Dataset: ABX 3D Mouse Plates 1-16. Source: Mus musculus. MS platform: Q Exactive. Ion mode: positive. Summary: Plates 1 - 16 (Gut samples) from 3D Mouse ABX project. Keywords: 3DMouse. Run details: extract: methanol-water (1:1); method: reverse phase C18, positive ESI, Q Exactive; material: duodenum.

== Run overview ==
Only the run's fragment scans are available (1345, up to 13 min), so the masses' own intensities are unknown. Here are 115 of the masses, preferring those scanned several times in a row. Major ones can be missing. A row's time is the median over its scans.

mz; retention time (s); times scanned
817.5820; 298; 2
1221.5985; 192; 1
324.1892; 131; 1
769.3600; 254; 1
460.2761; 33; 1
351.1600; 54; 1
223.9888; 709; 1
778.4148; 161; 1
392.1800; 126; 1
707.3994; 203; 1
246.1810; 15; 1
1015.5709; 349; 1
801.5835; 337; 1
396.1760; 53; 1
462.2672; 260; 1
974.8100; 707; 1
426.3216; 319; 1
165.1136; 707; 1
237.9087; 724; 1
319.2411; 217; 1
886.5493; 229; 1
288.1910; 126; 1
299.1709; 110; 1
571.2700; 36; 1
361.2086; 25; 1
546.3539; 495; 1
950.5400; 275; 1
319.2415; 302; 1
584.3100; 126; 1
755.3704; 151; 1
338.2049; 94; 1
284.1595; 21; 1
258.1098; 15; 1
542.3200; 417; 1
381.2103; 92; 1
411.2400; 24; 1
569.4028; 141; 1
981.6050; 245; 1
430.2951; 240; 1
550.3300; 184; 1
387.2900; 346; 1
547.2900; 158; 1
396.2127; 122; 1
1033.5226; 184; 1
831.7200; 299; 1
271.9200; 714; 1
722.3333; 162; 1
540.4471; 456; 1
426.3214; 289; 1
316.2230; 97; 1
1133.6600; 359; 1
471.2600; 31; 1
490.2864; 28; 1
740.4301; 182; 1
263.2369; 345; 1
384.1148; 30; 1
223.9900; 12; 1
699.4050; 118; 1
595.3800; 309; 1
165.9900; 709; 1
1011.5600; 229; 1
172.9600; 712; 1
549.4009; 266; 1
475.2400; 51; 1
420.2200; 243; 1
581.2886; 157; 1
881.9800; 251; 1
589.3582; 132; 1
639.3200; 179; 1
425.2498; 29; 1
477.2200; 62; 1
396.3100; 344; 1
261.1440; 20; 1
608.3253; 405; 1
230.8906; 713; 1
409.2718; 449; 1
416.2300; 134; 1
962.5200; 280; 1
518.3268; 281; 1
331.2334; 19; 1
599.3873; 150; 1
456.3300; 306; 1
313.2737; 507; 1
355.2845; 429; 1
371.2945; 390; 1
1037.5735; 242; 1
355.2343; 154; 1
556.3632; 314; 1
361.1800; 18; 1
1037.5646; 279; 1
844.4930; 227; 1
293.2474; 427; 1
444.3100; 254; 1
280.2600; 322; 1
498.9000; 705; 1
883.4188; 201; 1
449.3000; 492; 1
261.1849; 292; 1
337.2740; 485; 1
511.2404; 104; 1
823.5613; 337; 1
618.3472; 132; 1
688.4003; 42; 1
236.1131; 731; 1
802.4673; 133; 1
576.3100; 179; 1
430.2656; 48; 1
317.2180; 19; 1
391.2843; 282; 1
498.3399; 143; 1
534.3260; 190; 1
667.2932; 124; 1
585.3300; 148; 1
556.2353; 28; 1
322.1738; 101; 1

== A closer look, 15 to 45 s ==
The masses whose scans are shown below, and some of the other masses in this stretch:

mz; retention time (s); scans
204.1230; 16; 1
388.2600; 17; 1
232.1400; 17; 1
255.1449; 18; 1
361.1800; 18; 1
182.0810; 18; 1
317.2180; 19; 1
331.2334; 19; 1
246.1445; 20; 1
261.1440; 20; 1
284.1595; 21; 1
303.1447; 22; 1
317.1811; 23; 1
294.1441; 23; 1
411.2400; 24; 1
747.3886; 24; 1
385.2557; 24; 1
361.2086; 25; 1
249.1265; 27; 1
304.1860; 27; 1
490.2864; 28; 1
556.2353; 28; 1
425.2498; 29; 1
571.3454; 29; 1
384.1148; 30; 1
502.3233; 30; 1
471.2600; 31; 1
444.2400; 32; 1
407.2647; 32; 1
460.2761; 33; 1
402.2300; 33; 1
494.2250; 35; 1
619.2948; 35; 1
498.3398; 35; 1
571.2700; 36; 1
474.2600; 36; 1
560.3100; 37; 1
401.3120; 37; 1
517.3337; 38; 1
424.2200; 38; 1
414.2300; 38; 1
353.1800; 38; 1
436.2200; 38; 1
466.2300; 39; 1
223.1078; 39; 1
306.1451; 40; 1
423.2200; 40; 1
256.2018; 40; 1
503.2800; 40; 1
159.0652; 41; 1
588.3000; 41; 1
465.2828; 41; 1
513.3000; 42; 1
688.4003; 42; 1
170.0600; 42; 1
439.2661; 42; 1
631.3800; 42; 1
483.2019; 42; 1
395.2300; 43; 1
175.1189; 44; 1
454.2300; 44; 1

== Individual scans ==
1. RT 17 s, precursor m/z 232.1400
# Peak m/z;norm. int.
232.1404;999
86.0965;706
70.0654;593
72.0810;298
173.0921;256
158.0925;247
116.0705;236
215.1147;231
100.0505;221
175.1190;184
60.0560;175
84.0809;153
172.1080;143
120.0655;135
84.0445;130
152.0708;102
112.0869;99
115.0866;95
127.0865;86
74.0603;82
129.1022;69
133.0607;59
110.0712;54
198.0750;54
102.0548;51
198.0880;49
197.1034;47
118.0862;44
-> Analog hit: isoleucylarginine | CCC(C)C(N)C(=O)NC(CCCN=C(N)N)C(=O)O | [M+H]+ | delta -56.0626 | -C4H8. 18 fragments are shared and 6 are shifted. Likely C8H17N5O3, observed as [M+H]+. Treat the relationship as a lead only.
Peaks:
  232.1404: precursor
  215.1147: C8H15N4O3+ loss of NH3
  197.1034: C8H13N4O2+ loss of H2O + NH3
  175.1190: C6H15N4O2+ loss of C2H3NO
  173.0921: C7H13N2O3+ loss of CH5N3
  172.1080: C7H14N3O2+ loss of CH4N2O
  158.0925: C6H12N3O2+ loss of C2H6N2O
  127.0865: C6H11N2O+ loss of C2H7N3O2
  116.0705: C5H10NO2+ loss of C3H8N4O
  115.0866: C5H11N2O+ loss of C3H7N3O2
  112.0869: C5H10N3+ loss of C3H8N2O3
  110.0712: C5H8N3+ loss of C3H10N2O3
  100.0505: C3H6N3O+ loss of C5H12N2O2
  86.0965: C5H12N+ loss of C3H6N4O3
  84.0809: C5H10N+ loss of C3H8N4O3
  84.0445: C4H6NO+ loss of C4H12N4O2
  72.0810: C4H10N+ loss of C4H8N4O3
  70.0654: C4H8N+ loss of C4H10N4O3

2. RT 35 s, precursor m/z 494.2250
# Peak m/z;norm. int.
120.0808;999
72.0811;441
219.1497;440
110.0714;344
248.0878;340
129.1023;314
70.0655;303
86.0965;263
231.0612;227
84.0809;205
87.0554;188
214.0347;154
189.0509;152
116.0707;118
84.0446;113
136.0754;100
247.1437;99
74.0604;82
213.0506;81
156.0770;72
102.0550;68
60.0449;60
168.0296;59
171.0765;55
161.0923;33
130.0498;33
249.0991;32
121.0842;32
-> Ion formula C22H32N5O8+; adduct and structure open. Confidence 0.98. Likely class: Polypeptides.
Peaks:
  248.0878: C8H14N3O6+
  247.1437: C14H19N2O2+
  231.0612: C8H11N2O6+
  219.1497: C13H19N2O+
  214.0347: C8H8NO6+
  213.0506: C8H9N2O5+
  189.0509: C6H9N2O5+
  171.0765: C7H11N2O3+
  156.0770: C6H10N3O2+
  136.0754: C8H10NO+
  120.0808: C8H10N+
  116.0707: C5H10NO2+
  110.0714: C5H8N3+
  102.0550: C4H8NO2+
  87.0554: C3H7N2O+
  86.0965: C5H12N+
  84.0809: C5H10N+
  84.0446: C4H6NO+
  74.0604: C3H8NO+
  72.0811: C4H10N+
  70.0655: C4H8N+
  60.0449: C2H6NO+

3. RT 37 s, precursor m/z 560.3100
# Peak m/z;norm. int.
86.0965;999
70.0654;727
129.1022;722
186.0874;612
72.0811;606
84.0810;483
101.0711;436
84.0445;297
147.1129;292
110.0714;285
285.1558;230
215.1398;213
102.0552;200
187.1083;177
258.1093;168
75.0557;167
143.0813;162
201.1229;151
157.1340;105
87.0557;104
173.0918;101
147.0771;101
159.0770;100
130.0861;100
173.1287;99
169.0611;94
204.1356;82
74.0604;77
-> Low-mass fragments fit 173.1287 C8H17N2O2+, 173.0918 C7H13N2O3+, 169.0611 C7H9N2O3+, 159.0770 C6H11N2O3+, 157.1340 C8H17N2O+, 147.1129 C6H15N2O2+, 143.0813 C6H11N2O2+, 130.0861 C6H12NO2+, 110.0714 C5H8N3+, 102.0552 C4H8NO2+, 101.0711 C4H9N2O+, 87.0557 C3H7N2O+, 86.0965 C5H12N+, 84.0810 C5H10N+, 84.0445 C4H6NO+, 75.0557 C2H7N2O+, 74.0604 C3H8NO+, 72.0811 C4H10N+, 70.0654 C4H8N+. Possible markers: 110.0714 (histidine immonium), 86.0965 (leucine or isoleucine immonium), 84.0810 (lysine or pipecolate immonium).

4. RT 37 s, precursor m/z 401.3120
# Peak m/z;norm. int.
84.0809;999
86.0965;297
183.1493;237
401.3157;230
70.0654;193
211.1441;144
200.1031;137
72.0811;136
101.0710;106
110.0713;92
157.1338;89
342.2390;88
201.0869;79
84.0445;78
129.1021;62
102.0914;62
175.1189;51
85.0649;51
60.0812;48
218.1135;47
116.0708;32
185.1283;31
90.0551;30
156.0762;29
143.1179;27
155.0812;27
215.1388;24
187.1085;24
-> Best ion formula, uncertain: C20H41N4O4+. Confidence 0.74.
Peaks:
  401.3157: precursor
  342.2390: C17H32N3O4+ loss of C3H9N
  218.1135: C8H16N3O4+ loss of C12H25N
  211.1441: C11H19N2O2+ loss of C9H22N2O2
  201.0869: C8H13N2O4+
  200.1031: C8H14N3O3+
  183.1493: C10H19N2O+
  175.1189: C6H15N4O2+
  157.1338: C8H17N2O+
  110.0713: C5H8N3+
  102.0914: C5H12NO+
  101.0710: C4H9N2O+
  86.0965: C5H12N+
  85.0649: C5H9O+
  84.0809: C5H10N+
  84.0445: C4H6NO+
  72.0811: C4H10N+
  70.0654: C4H8N+
  60.0812: C3H10N+

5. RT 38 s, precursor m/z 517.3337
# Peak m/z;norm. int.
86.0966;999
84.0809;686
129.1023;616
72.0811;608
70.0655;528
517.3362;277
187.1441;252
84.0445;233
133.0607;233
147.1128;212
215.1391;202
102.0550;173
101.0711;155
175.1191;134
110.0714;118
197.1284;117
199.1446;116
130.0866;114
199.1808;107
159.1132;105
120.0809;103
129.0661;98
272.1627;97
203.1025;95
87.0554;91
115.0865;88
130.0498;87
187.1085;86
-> Best ion formula, uncertain: C23H45N6O7+. Confidence 0.67.
Peaks:
  517.3362: precursor
  215.1391: C10H19N2O3+
  203.1025: C8H15N2O4+
  199.1808: C11H23N2O+
  199.1446: C10H19N2O2+
  197.1284: C10H17N2O2+
  187.1441: C9H19N2O2+
  187.1085: C8H15N2O3+
  175.1191: C6H15N4O2+
  159.1132: C7H15N2O2+
  147.1128: C6H15N2O2+
  133.0607: C4H9N2O3+
  130.0866: C6H12NO2+
  130.0498: C5H8NO3+
  129.0661: C5H9N2O2+
  120.0809: C8H10N+
  115.0865: C5H11N2O+
  110.0714: C5H8N3+
  102.0550: C4H8NO2+
  101.0711: C4H9N2O+
  87.0554: C3H7N2O+
  86.0966: C5H12N+
  84.0809: C5H10N+
  84.0445: C4H6NO+
  72.0811: C4H10N+
  70.0655: C4H8N+

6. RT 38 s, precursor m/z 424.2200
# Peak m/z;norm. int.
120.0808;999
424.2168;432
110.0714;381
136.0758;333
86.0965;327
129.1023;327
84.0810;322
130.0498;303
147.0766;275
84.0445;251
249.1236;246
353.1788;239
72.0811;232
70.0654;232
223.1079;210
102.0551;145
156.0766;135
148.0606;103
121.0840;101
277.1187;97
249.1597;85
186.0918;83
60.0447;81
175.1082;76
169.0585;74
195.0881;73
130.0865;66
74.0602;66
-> Low-mass fragments fit 156.0766 C6H10N3O2+, 148.0606 C5H10NO4+, 147.0766 C5H11N2O3+, 136.0758 C8H10NO+, 130.0865 C6H12NO2+, 130.0498 C5H8NO3+, 120.0808 C8H10N+, 110.0714 C5H8N3+, 102.0551 C4H8NO2+, 86.0965 C5H12N+, 84.0810 C5H10N+, 84.0445 C4H6NO+, 74.0602 C3H8NO+, 72.0811 C4H10N+, 70.0654 C4H8N+, 60.0447 C2H6NO+. Possible markers: 136.0758 (tyrosine immonium), 120.0808 (phenylalanine immonium), 110.0714 (histidine immonium).

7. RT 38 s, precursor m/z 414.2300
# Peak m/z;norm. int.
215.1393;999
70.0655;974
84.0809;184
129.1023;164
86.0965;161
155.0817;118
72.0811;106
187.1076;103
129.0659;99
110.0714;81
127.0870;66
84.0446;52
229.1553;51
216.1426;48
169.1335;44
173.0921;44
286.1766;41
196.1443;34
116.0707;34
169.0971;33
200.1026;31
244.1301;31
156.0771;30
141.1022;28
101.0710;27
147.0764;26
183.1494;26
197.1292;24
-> Low-mass fragments fit 155.0817 C7H11N2O2+, 129.0659 C5H9N2O2+, 127.0870 C6H11N2O+, 110.0714 C5H8N3+, 86.0965 C5H12N+, 84.0809 C5H10N+, 84.0446 C4H6NO+, 72.0811 C4H10N+, 70.0655 C4H8N+. Possible markers: 86.0965 (leucine or isoleucine immonium), 84.0809 (lysine or pipecolate immonium), 70.0655 (proline immonium).

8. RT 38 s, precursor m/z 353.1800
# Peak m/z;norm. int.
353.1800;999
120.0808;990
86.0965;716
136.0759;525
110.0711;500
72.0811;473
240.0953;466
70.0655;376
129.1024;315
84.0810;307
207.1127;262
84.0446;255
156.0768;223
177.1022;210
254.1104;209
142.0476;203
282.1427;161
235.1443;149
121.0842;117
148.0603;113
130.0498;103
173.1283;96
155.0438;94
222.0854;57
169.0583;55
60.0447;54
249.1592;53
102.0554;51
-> Low-mass fragments fit 156.0768 C6H10N3O2+, 136.0759 C8H10NO+, 130.0498 C5H8NO3+, 120.0808 C8H10N+, 110.0711 C5H8N3+, 102.0554 C4H8NO2+, 86.0965 C5H12N+, 84.0810 C5H10N+, 84.0446 C4H6NO+, 72.0811 C4H10N+, 70.0655 C4H8N+, 60.0447 C2H6NO+. Possible markers: 136.0759 (tyrosine immonium), 120.0808 (phenylalanine immonium), 110.0711 (histidine immonium).

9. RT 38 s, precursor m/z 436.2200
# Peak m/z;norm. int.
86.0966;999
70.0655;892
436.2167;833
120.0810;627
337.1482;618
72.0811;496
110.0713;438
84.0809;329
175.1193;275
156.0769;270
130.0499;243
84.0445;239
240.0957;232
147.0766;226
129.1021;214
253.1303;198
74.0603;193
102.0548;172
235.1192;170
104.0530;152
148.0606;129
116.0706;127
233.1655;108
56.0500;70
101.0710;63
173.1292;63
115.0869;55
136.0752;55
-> Likely formula C20H29N5O6 ([M+H]+, ion C20H30N5O6+). Confidence 0.90. Likely class: Polypeptides. This scan alone may not settle the call.
Possible structures for C20H29N5O6 [M+H]+ (probability):
  16% CC(N)C(=O)NC(C)C(=O)NC(Cc1ccccc1)C(=O)NC(CCC(N)=O)C(=O)O (in silico)
  84% other
Peaks:
  436.2167: precursor
  253.1303: C11H17N4O3+ loss of C9H13NO3
  235.1192: C11H15N4O2+
  233.1655: C14H21N2O+
  175.1193: C6H15N4O2+
  173.1292: C8H17N2O2+
  156.0769: C6H10N3O2+
  148.0606: C5H10NO4+
  147.0766: C5H11N2O3+
  136.0752: C8H10NO+
  130.0499: C5H8NO3+
  120.0810: C8H10N+
  116.0706: C5H10NO2+
  115.0869: C5H11N2O+
  110.0713: C5H8N3+
  102.0548: C4H8NO2+
  101.0710: C4H9N2O+
  86.0966: C5H12N+
  84.0809: C5H10N+
  84.0445: C4H6NO+
  74.0603: C3H8NO+
  72.0811: C4H10N+
  70.0655: C4H8N+
  56.0500: C3H6N+

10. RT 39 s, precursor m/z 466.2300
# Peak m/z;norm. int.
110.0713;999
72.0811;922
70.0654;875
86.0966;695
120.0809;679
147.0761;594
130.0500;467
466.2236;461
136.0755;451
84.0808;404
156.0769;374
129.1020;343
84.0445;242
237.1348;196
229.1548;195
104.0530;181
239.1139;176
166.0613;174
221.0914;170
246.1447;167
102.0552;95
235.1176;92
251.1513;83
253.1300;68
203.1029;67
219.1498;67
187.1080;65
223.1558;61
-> Best ion formula, uncertain: C21H32N5O7+. This ion alone may not settle the call. Confidence 0.69.
Peaks:
  253.1300: C11H17N4O3+
  246.1447: C10H20N3O4+
  239.1139: C10H15N4O3+
  237.1348: C11H17N4O2+
  235.1176: C10H19O6+
  229.1548: C11H21N2O3+
  223.1558: C11H19N4O+
  221.0914: C11H13N2O3+
  219.1498: C13H19N2O+
  203.1029: C8H15N2O4+
  187.1080: C8H15N2O3+
  166.0613: C7H8N3O2+
  156.0769: C6H10N3O2+
  147.0761: C5H11N2O3+
  136.0755: C8H10NO+
  130.0500: C5H8NO3+
  120.0809: C8H10N+
  110.0713: C5H8N3+
  102.0552: C4H8NO2+
  86.0966: C5H12N+
  84.0808: C5H10N+
  84.0445: C4H6NO+
  72.0811: C4H10N+
  70.0654: C4H8N+

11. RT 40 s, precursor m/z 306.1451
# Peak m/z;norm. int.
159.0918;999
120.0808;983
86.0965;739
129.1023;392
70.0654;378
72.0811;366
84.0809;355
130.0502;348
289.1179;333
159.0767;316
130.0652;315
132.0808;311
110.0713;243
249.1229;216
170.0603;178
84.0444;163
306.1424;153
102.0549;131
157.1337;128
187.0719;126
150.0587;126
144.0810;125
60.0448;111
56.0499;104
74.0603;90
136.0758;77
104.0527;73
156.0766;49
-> Best ion formula, uncertain: C15H20N3O4+. Confidence 0.64.
Peaks:
  306.1424: precursor
  289.1179: C15H17N2O4+ loss of NH3
  249.1229: C13H17N2O3+ loss of C2H3NO
  187.0719: C7H11N2O4+ loss of C8H9N
  170.0603: C11H8NO+ loss of C4H12N2O3
  159.0918: C10H11N2+ loss of C5H9NO4
  159.0767: C6H11N2O3+ loss of C9H9NO
  156.0766: C6H10N3O2+ loss of C9H10O2
  144.0810: C10H10N+ loss of C5H10N2O4
  136.0758: C8H10NO+ loss of C7H10N2O3
  132.0808: C9H10N+ loss of C6H10N2O4
  130.0652: C9H8N+ loss of C6H12N2O4
  130.0502: C5H8NO3+ loss of C10H12N2O
  120.0808: C8H10N+ loss of C7H10N2O4
  110.0713: C5H8N3+ loss of C10H12O4
  102.0549: C4H8NO2+
  86.0965: C5H12N+
  84.0809: C5H10N+
  84.0444: C4H6NO+
  74.0603: C3H8NO+
  72.0811: C4H10N+
  70.0654: C4H8N+
  60.0448: C2H6NO+
  56.0499: C3H6N+

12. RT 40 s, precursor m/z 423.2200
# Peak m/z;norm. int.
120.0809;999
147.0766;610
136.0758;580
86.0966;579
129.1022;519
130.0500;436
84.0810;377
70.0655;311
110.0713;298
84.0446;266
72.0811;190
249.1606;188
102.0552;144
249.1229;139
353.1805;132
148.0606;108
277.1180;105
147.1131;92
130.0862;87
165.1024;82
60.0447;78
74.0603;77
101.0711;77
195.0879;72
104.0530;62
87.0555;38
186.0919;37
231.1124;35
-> Best ion formula, uncertain: C15H31N6O8+. This ion alone may not settle the call. Confidence 0.68.
Peaks:
  249.1229: C13H17N2O3+
  195.0879: C8H11N4O2+
  165.1024: C9H13N2O+
  148.0606: C5H10NO4+
  147.1131: C6H15N2O2+
  147.0766: C5H11N2O3+
  136.0758: C8H10NO+
  130.0862: C6H12NO2+
  130.0500: C5H8NO3+
  120.0809: C8H10N+
  110.0713: C5H8N3+
  102.0552: C4H8NO2+
  101.0711: C4H9N2O+
  86.0966: C5H12N+
  84.0810: C5H10N+
  84.0446: C4H6NO+
  74.0603: C3H8NO+
  72.0811: C4H10N+
  70.0655: C4H8N+
  60.0447: C2H6NO+

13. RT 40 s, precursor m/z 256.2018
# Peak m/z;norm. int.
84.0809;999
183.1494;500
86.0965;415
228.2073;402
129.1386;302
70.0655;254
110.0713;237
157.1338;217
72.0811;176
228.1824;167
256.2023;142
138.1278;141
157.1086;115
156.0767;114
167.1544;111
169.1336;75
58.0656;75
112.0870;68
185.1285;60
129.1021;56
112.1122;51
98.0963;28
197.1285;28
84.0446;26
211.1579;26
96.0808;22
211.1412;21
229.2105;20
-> Best ion formula, uncertain: C13H26N3O2+. Confidence 0.71.
Peaks:
  256.2023: precursor
  228.2073: C12H26N3O+ loss of CO
  185.1285: C9H17N2O2+ loss of C4H9N
  183.1494: C10H19N2O+ loss of C3H7NO
  169.1336: C9H17N2O+ loss of C4H9NO
  167.1544: C10H19N2+ loss of C3H7NO2
  157.1338: C8H17N2O+ loss of C5H9NO
  156.0767: C6H10N3O2+ loss of C7H16
  138.1278: C9H16N+ loss of C4H10N2O2
  129.1386: C7H17N2+ loss of C6H9NO2
  112.1122: C7H14N+ loss of C6H12N2O2
  112.0870: C5H10N3+ loss of C8H16O2
  110.0713: C5H8N3+ loss of C8H18O2
  86.0965: C5H12N+ loss of C8H14N2O2
  84.0809: C5H10N+ loss of C8H16N2O2
  72.0811: C4H10N+ loss of C9H16N2O2
  70.0655: C4H8N+ loss of C9H18N2O2
  58.0656: C3H8N+ loss of C10H18N2O2

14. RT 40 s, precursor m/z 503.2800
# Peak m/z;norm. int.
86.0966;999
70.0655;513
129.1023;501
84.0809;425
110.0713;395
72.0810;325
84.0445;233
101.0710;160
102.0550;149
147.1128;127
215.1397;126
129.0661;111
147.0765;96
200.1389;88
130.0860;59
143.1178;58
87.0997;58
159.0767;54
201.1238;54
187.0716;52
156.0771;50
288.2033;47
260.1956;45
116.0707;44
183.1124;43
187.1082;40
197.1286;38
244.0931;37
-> Best ion formula, uncertain: C21H39N6O8+. This ion alone may not settle the call. Confidence 0.80.
Peaks:
  288.2033: C12H26N5O3+
  215.1397: C10H19N2O3+
  201.1238: C9H17N2O3+
  200.1389: C9H18N3O2+
  187.0716: C7H11N2O4+
  183.1124: C9H15N2O2+
  159.0767: C6H11N2O3+
  156.0771: C6H10N3O2+
  147.1128: C6H15N2O2+
  147.0765: C5H11N2O3+
  143.1178: C7H15N2O+
  130.0860: C6H12NO2+
  129.0661: C5H9N2O2+
  116.0707: C5H10NO2+
  110.0713: C5H8N3+
  102.0550: C4H8NO2+
  101.0710: C4H9N2O+
  86.0966: C5H12N+
  84.0809: C5H10N+
  84.0445: C4H6NO+
  72.0810: C4H10N+
  70.0655: C4H8N+

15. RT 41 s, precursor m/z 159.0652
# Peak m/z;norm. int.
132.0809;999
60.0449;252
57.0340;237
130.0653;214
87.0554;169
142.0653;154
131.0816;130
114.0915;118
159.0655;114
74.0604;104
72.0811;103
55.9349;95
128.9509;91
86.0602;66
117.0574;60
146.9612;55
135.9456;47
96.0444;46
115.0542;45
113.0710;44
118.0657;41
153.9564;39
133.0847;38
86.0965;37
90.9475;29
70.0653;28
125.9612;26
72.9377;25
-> Best ion formula, uncertain: C7H11O4+. This scan alone may not settle the call.

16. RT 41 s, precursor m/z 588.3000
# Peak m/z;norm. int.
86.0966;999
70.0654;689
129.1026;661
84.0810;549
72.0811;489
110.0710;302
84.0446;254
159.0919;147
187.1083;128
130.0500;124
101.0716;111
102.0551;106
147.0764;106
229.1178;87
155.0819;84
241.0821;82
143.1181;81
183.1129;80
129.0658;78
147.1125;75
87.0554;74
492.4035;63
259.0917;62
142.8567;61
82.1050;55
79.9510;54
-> Best ion formula, uncertain: C24H42N7O10+. This ion alone may not settle the call. Confidence 0.64.
Peaks:
  259.0917: C10H15N2O6+
  241.0821: C10H13N2O5+
  229.1178: C10H17N2O4+
  187.1083: C8H15N2O3+
  183.1129: C9H15N2O2+
  159.0919: C10H11N2+
  155.0819: C7H11N2O2+
  147.1125: C6H15N2O2+
  147.0764: C5H11N2O3+
  143.1181: C7H15N2O+
  130.0500: C5H8NO3+
  129.0658: C5H9N2O2+
  110.0710: C5H8N3+
  102.0551: C4H8NO2+
  101.0716: C4H9N2O+
  87.0554: C3H7N2O+
  86.0966: C5H12N+
  84.0810: C5H10N+
  84.0446: C4H6NO+
  72.0811: C4H10N+
  70.0654: C4H8N+

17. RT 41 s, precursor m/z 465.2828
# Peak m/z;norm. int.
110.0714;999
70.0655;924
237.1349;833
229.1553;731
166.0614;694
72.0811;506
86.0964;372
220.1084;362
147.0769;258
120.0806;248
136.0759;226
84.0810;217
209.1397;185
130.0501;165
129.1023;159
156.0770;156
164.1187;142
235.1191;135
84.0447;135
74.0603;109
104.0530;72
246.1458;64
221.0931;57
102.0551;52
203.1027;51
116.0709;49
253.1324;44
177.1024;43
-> Likely formula C22H36N6O5 ([M+H]+, ion C22H37N6O5+). Confidence 0.99. Likely class: Polypeptides.
Peaks:
  246.1458: C10H20N3O4+
  237.1349: C11H17N4O2+
  235.1191: C11H15N4O2+
  229.1553: C11H21N2O3+
  221.0931: C11H13N2O3+
  220.1084: C11H14N3O2+
  209.1397: C10H17N4O+
  203.1027: C8H15N2O4+
  177.1024: C10H13N2O+
  166.0614: C7H8N3O2+
  164.1187: C9H14N3+
  156.0770: C6H10N3O2+
  147.0769: C5H11N2O3+
  136.0759: C8H10NO+
  130.0501: C5H8NO3+
  120.0806: C8H10N+
  116.0709: C5H10NO2+
  110.0714: C5H8N3+
  102.0551: C4H8NO2+
  86.0964: C5H12N+
  84.0810: C5H10N+
  84.0447: C4H6NO+
  74.0603: C3H8NO+
  72.0811: C4H10N+
  70.0655: C4H8N+

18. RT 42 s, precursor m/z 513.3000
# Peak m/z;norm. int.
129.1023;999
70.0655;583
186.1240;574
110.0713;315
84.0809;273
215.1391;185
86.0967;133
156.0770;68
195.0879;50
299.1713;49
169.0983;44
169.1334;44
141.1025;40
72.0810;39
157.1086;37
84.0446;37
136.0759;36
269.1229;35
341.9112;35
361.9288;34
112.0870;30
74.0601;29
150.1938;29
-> Low-mass fragments fit 156.0770 C6H10N3O2+, 110.0713 C5H8N3+, 86.0967 C5H12N+, 84.0809 C5H10N+, 70.0655 C4H8N+. Possible markers: 110.0713 (histidine immonium), 84.0809 (lysine or pipecolate immonium), 70.0655 (proline immonium).

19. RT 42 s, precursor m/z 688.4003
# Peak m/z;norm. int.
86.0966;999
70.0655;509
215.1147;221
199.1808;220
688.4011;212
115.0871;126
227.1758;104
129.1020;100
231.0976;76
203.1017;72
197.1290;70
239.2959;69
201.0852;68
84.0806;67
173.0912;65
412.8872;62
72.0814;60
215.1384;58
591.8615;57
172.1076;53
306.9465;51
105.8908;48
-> Likely formula C29H53N9O10 ([M+H]+, ion C29H54N9O10+). Confidence 0.78.
Peaks:
  688.4011: precursor
  231.0976: C9H15N2O5+
  227.1758: C12H23N2O2+
  215.1384: C10H19N2O3+
  215.1147: C8H15N4O3+
  199.1808: C11H23N2O+
  197.1290: C10H17N2O2+
  172.1076: C7H14N3O2+
  115.0871: C5H11N2O+
  86.0966: C5H12N+
  84.0806: C5H10N+
  72.0814: C4H10N+
  70.0655: C4H8N+

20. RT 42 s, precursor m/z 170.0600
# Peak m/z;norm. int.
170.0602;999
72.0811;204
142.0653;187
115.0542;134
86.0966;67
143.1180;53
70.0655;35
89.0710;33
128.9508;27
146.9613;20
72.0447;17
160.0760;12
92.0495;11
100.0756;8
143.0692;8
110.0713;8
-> Ion formula C11H8NO+; adduct and structure open.

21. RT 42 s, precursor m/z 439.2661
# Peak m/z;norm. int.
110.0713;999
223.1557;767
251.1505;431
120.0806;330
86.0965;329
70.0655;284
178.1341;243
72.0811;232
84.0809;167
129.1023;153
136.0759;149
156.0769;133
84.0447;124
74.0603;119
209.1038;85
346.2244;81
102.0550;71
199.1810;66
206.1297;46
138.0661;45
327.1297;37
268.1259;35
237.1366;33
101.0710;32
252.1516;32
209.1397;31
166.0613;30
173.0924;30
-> Likely formula C20H34N6O5 ([M+H]+, ion C20H35N6O5+). Confidence 0.98. Likely class: Polypeptides.
Peaks:
  346.2244: C18H28N5O2+ loss of C2H7NO3
  251.1505: C12H19N4O2+ loss of C8H16N2O3
  223.1557: C11H19N4O+
  209.1038: C9H13N4O2+
  206.1297: C11H16N3O+
  199.1810: C11H23N2O+
  178.1341: C10H16N3+
  156.0769: C6H10N3O2+
  138.0661: C6H8N3O+
  136.0759: C8H10NO+
  120.0806: C8H10N+
  110.0713: C5H8N3+
  102.0550: C4H8NO2+
  86.0965: C5H12N+
  84.0809: C5H10N+
  84.0447: C4H6NO+
  74.0603: C3H8NO+
  72.0811: C4H10N+
  70.0655: C4H8N+

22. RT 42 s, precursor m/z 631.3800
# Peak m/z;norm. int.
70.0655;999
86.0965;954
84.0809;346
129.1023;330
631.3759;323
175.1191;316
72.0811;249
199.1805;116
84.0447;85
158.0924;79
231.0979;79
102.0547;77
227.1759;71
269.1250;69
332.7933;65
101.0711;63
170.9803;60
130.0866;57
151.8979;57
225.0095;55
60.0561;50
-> Ion formula C27H51N8O9+; adduct and structure open. Confidence 0.94. Likely class: Polypeptides.
Peaks:
  631.3759: precursor
  231.0979: C9H15N2O5+
  227.1759: C12H23N2O2+
  199.1805: C11H23N2O+
  175.1191: C6H15N4O2+
  158.0924: C6H12N3O2+
  130.0866: C6H12NO2+
  102.0547: C4H8NO2+
  101.0711: C4H9N2O+
  86.0965: C5H12N+
  84.0809: C5H10N+
  84.0447: C4H6NO+
  72.0811: C4H10N+
  70.0655: C4H8N+

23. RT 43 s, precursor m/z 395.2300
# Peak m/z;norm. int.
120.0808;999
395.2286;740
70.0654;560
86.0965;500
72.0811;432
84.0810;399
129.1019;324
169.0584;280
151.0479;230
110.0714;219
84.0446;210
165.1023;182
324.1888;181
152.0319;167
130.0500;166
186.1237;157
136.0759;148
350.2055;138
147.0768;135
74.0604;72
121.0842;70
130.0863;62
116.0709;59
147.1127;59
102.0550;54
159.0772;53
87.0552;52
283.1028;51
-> Low-mass fragments fit 165.1023 C9H13N2O+, 147.1127 C6H15N2O2+, 147.0768 C5H11N2O3+, 136.0759 C8H10NO+, 130.0863 C6H12NO2+, 130.0500 C5H8NO3+, 120.0808 C8H10N+, 116.0709 C5H10NO2+, 110.0714 C5H8N3+, 102.0550 C4H8NO2+, 87.0552 C3H7N2O+, 86.0965 C5H12N+, 84.0810 C5H10N+, 84.0446 C4H6NO+, 74.0604 C3H8NO+, 72.0811 C4H10N+, 70.0654 C4H8N+. Possible markers: 120.0808 (phenylalanine immonium), 110.0714 (histidine immonium), 86.0965 (leucine or isoleucine immonium).

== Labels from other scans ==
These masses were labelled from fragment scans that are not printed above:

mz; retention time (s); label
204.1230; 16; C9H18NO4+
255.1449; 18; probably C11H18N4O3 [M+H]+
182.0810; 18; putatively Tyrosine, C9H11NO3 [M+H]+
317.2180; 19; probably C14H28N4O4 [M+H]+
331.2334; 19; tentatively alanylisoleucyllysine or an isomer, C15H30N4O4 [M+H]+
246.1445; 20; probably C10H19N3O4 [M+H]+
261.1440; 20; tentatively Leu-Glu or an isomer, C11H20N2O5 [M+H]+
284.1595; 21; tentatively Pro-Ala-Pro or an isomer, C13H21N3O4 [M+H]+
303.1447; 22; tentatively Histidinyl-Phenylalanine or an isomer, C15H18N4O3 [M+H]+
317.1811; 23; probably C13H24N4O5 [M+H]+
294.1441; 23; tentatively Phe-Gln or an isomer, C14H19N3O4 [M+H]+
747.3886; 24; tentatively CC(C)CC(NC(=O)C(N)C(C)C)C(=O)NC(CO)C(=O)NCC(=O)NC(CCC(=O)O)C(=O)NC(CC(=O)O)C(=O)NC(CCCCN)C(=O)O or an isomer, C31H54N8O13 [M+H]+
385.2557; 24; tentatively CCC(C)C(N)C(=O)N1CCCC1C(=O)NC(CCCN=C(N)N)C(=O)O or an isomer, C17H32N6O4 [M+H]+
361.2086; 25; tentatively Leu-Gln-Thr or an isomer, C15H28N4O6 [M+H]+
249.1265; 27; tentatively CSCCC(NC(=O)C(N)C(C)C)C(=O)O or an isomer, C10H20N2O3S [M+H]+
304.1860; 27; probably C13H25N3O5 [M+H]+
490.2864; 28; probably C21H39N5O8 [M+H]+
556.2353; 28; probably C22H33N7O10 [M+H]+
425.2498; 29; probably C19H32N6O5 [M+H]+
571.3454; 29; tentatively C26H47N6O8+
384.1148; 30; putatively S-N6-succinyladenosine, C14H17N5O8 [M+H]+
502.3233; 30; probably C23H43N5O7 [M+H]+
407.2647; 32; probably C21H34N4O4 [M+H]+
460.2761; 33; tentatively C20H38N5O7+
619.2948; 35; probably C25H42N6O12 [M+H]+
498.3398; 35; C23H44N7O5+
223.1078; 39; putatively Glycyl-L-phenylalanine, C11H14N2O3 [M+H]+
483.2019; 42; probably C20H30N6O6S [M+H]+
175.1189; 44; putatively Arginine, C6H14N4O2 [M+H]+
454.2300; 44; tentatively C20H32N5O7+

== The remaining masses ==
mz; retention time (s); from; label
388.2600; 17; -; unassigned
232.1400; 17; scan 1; probably C8H17N5O3 [M+H]+
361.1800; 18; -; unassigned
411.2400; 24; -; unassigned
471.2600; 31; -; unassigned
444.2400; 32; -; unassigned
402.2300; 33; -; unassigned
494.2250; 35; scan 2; C22H32N5O8+
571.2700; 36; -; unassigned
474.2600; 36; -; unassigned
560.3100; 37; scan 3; unassigned
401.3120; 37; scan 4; tentatively C20H41N4O4+
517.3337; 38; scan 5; tentatively C23H45N6O7+
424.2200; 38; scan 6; unassigned
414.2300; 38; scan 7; unassigned
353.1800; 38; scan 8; unassigned
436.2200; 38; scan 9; probably C20H29N5O6 [M+H]+
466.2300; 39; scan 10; tentatively C21H32N5O7+
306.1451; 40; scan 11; tentatively C15H20N3O4+
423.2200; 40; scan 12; tentatively C15H31N6O8+
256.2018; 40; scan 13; tentatively C13H26N3O2+
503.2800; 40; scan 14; tentatively C21H39N6O8+
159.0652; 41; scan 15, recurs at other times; tentatively C7H11O4+ (perhaps background, or a peak's tail)
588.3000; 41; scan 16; tentatively C24H42N7O10+
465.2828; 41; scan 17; probably C22H36N6O5 [M+H]+
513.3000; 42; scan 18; unassigned
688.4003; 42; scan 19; probably C29H53N9O10 [M+H]+
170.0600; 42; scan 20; probably C11H8NO+
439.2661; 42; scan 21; probably C20H34N6O5 [M+H]+
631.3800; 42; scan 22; C27H51N8O9+
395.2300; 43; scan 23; unassigned